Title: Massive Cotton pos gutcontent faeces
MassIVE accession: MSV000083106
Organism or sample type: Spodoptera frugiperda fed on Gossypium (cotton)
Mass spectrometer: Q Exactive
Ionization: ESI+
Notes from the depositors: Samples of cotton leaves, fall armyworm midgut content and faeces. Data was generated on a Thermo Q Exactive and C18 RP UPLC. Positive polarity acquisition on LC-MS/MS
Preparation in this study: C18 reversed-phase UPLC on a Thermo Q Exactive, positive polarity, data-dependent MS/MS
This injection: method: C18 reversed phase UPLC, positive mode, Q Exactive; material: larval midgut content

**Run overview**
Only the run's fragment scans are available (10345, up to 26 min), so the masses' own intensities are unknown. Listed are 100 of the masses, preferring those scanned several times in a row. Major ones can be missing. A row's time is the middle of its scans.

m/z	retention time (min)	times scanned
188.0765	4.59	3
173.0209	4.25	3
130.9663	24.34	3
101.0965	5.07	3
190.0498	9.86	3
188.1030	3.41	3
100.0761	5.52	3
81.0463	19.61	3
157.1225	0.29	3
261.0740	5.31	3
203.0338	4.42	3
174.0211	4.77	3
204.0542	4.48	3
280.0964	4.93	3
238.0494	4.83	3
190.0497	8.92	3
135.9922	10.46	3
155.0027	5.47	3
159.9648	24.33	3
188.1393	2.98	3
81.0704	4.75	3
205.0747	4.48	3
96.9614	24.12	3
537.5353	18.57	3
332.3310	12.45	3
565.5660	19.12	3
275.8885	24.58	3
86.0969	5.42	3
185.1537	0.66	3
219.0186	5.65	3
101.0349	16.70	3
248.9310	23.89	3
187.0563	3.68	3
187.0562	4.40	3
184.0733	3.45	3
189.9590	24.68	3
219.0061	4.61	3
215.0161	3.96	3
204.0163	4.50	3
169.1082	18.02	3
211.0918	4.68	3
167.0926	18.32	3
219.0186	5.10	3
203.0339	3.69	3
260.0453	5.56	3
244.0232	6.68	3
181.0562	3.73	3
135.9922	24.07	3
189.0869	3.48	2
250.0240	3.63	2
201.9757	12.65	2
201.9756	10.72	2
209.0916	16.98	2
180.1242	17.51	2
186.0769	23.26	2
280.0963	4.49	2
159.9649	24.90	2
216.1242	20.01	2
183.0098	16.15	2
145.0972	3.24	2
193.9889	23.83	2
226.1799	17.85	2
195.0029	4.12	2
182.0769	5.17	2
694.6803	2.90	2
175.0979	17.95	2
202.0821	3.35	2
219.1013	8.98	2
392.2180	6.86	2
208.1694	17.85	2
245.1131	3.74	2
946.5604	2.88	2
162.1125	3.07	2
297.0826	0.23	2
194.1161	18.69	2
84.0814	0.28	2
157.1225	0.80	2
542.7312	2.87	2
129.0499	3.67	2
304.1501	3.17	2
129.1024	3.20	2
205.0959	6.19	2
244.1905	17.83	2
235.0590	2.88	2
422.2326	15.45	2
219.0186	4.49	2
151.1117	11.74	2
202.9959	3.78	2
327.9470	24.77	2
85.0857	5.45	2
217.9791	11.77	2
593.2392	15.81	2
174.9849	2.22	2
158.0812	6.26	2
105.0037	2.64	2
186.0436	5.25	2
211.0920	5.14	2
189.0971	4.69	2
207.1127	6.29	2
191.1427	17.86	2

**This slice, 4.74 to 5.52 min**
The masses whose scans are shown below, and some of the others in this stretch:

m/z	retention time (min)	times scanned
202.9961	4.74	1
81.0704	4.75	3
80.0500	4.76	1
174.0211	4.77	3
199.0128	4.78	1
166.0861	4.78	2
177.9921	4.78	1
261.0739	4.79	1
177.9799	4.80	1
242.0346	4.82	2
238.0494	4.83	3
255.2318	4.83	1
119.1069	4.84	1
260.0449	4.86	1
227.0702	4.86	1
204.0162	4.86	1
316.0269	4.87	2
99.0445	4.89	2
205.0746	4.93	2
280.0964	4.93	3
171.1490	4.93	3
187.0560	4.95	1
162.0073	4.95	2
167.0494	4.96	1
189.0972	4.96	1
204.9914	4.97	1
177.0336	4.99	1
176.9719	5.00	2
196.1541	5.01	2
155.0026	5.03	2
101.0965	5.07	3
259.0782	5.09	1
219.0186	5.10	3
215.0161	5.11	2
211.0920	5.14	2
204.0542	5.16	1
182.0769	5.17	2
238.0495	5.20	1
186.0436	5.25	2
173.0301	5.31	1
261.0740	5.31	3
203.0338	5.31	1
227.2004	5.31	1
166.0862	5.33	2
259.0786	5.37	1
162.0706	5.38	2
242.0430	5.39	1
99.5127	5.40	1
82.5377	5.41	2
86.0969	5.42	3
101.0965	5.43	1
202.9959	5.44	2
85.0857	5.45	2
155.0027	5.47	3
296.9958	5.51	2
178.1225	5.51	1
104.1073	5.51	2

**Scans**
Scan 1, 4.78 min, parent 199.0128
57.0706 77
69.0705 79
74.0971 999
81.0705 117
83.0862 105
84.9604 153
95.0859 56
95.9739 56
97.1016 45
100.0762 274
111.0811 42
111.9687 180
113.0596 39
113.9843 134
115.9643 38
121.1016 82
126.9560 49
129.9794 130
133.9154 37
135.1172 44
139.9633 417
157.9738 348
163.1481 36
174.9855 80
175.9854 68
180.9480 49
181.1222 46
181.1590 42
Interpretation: Probably not a sample metabolite as such: calcium adduct ion, CaC4H10NO4Na+.

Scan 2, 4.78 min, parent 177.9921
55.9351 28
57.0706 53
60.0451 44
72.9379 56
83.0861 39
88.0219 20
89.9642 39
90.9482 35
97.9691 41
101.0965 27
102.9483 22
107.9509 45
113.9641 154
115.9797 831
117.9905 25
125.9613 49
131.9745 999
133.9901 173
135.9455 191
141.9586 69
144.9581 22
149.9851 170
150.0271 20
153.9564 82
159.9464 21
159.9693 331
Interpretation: Reads as inorganic or metal-containing ion.

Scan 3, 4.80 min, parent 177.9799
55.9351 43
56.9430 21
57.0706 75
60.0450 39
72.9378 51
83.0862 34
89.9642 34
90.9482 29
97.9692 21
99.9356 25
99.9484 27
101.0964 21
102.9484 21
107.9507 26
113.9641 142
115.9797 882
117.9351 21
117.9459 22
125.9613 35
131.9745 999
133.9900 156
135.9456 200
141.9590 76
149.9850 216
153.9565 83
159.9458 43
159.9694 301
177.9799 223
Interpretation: Reads as inorganic or metal-containing ion.

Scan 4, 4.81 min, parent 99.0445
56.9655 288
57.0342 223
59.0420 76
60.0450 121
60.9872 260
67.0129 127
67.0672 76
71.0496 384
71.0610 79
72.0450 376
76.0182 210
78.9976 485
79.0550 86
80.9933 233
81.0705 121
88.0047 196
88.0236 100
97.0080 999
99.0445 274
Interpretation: Losses from the precursor: CO to 71.0496, C2H2O to 57.0342. Tentative composition C5H7O2+. This spectrum alone may not be enough to confirm it.

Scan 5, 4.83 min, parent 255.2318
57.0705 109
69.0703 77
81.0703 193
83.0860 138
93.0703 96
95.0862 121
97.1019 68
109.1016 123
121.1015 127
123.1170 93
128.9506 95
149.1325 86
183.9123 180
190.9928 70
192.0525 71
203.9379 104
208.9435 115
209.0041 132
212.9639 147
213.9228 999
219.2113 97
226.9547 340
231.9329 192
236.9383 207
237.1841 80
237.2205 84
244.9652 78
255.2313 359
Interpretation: By mass alone: 109.1016 C8H13+, 95.0862 C7H11+, 83.0860 C6H11+, 81.0703 C6H9+, 57.0705 C4H9+. No formula scored well. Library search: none.

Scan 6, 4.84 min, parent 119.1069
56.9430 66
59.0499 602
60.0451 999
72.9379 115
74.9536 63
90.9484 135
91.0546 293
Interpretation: Tentative composition C6H15O2+. This ion alone may not settle the call. Much of the strong signal is not assigned to this ion.

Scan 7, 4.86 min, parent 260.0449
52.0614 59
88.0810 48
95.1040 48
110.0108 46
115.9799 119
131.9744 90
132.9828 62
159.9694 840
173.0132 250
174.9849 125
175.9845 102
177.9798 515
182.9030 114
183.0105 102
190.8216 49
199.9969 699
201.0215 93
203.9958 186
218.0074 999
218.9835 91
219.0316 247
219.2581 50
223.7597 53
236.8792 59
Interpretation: Probably not a sample metabolite as such: iron adduct ion, FeC8H16N2O4+.

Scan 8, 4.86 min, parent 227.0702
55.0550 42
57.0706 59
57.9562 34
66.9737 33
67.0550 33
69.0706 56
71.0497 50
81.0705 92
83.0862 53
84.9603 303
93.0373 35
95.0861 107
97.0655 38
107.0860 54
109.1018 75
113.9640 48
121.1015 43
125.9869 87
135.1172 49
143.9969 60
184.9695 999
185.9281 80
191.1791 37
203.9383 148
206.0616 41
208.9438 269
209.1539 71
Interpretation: By mass alone: 107.0860 C8H11+, 83.0862 C6H11+, 81.0705 C6H9+, 69.0706 C5H9+, 57.0706 C4H9+. No formula scored well. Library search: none.

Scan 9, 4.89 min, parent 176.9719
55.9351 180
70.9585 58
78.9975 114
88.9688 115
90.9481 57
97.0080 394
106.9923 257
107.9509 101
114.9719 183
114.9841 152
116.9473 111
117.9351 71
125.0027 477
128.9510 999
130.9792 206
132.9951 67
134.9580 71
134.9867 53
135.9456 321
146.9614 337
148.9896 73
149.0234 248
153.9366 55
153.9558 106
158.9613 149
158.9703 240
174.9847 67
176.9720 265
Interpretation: Reads as inorganic or metal-containing ion.

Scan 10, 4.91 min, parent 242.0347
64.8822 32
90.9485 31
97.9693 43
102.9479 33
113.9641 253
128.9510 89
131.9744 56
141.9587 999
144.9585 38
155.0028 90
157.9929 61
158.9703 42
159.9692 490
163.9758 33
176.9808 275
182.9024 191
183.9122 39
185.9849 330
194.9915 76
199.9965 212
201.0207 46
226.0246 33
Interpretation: Reads as inorganic or metal-containing ion.

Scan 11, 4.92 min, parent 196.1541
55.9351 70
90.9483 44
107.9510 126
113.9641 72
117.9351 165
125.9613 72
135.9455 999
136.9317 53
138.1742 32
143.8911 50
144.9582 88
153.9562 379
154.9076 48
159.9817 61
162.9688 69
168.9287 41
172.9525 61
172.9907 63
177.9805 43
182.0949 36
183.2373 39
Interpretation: Reads as inorganic or metal-containing ion.

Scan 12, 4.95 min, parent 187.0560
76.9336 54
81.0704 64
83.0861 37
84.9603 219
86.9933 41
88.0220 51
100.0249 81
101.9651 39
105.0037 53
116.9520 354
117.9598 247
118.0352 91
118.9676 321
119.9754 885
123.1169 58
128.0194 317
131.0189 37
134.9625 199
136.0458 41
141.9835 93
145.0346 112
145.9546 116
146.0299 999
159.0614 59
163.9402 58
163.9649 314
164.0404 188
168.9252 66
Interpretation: By mass alone: 81.0704 C6H9+. No formula scored well. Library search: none.

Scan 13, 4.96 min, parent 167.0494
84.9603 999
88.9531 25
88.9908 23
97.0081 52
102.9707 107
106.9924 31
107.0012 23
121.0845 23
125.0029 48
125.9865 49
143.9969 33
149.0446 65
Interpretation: Probably not a sample metabolite as such: calcium adduct ion, CaC6H11N2O+.

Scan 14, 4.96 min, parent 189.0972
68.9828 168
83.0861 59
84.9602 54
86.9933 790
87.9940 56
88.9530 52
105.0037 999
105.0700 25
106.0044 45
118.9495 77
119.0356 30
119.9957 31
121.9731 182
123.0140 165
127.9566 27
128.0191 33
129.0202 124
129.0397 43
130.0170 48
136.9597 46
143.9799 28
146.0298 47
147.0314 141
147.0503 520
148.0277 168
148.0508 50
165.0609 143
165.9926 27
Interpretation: Losses from the precursor: C3H6 to 147.0503. No formula scored well. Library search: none.

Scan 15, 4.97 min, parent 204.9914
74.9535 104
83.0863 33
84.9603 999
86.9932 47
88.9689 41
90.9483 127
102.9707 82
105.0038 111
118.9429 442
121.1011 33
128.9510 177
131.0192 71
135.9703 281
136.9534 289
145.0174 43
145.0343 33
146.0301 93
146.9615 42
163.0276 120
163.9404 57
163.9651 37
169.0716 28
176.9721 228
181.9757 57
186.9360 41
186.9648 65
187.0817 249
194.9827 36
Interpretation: Reads as inorganic or metal-containing ion.

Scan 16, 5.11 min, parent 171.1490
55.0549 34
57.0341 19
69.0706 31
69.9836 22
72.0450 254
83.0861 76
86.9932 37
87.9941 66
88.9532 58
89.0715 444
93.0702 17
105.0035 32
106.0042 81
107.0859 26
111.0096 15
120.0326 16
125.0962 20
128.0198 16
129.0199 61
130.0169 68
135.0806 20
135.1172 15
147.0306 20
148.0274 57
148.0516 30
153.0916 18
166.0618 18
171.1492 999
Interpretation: Fragments: 107.0859 C8H11+, 89.0715 C3H9N2O+, 83.0861 C6H11+, 72.0450 C3H6NO+, 69.0706 C5H9+, 55.0549 C4H7+. C9H19N2O+; most likely C9H18N2O as [M+H]+. No structure assigned.
Structure candidates for C9H18N2O [M+H]+, most likely first:
- 3-Cyclohexyl-1,1-dimethylurea, CN(C)C(=O)NC1CCCCC1 (0.10)
- not listed (0.90)

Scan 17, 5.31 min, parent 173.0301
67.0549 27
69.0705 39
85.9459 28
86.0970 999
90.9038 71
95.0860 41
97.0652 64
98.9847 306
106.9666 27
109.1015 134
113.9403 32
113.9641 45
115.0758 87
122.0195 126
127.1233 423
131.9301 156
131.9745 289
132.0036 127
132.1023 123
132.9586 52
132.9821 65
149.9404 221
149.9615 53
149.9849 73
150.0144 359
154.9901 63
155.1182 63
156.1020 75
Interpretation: Reads as inorganic or metal-containing ion. A better scan would help confirm this.

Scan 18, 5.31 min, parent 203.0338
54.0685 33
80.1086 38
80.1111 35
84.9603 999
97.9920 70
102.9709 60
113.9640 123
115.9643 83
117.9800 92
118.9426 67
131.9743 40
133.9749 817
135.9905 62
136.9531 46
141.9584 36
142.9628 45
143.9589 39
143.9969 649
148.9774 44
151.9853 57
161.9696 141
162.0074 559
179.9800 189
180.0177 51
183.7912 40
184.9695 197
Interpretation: Reads as inorganic or metal-containing ion.

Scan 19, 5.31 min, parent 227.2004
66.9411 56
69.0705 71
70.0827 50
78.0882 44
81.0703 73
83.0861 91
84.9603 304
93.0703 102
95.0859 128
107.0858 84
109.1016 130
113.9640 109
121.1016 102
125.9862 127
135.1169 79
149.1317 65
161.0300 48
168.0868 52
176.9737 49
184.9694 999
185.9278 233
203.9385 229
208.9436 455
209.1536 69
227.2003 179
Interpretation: Tentative composition C14H27O2+. This spectrum alone may not be enough to confirm it. Much of the strong signal is not assigned to this ion.

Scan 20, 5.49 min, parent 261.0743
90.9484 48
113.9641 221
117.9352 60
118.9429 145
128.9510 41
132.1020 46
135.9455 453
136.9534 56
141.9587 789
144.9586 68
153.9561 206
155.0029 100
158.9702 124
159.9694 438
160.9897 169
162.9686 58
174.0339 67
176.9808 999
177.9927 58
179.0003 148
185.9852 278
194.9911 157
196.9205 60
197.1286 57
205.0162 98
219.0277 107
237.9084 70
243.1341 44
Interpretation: Probably not a sample metabolite as such: iron adduct ion, FeC6H20N3O3Na+.

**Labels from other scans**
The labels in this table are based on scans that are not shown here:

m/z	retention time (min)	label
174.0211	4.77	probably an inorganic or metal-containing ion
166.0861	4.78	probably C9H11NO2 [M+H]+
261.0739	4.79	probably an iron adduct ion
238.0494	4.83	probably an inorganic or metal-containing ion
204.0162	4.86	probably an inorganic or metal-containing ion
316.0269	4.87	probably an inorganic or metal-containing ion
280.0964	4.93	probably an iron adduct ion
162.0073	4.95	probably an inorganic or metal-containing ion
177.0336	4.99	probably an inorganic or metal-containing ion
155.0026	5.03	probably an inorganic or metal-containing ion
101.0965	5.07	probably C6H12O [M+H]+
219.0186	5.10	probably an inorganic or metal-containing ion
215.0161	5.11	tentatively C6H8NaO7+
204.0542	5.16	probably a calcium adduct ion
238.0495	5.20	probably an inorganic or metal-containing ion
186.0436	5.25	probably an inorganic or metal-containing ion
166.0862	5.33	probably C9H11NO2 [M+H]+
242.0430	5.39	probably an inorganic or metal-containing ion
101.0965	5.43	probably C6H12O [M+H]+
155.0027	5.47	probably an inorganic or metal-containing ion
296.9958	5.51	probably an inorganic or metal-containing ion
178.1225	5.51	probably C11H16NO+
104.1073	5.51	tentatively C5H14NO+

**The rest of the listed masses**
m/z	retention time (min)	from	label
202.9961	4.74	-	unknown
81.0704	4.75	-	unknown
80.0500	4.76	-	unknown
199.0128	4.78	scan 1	probably a calcium adduct ion
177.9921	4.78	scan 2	probably an inorganic or metal-containing ion
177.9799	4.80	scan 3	probably an inorganic or metal-containing ion
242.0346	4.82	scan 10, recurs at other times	probably an inorganic or metal-containing ion (perhaps background, or a peak's tail)
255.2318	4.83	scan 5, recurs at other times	unknown (perhaps background, or a peak's tail)
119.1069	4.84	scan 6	tentatively C6H15O2+ (the spectrum may be mixed)
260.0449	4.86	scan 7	probably an iron adduct ion
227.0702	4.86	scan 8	unknown
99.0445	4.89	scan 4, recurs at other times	tentatively C5H7O2+ (perhaps background, or a peak's tail)
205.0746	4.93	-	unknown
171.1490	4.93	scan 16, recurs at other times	probably C9H18N2O [M+H]+ (perhaps background, or a peak's tail)
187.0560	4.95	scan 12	unknown
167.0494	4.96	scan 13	probably a calcium adduct ion
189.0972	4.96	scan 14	unknown
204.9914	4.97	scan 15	probably an inorganic or metal-containing ion
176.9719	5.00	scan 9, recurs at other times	probably an inorganic or metal-containing ion (perhaps background, or a peak's tail)
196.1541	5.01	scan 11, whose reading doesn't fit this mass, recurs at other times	unknown (perhaps background, or a peak's tail)
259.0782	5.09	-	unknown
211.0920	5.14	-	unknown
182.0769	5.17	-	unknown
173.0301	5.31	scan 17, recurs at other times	probably an inorganic or metal-containing ion (perhaps background, or a peak's tail)
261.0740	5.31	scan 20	probably an iron adduct ion
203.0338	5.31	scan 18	probably an inorganic or metal-containing ion
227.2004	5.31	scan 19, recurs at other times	tentatively C14H27O2+ (the spectrum may be mixed) (perhaps background, or a peak's tail)
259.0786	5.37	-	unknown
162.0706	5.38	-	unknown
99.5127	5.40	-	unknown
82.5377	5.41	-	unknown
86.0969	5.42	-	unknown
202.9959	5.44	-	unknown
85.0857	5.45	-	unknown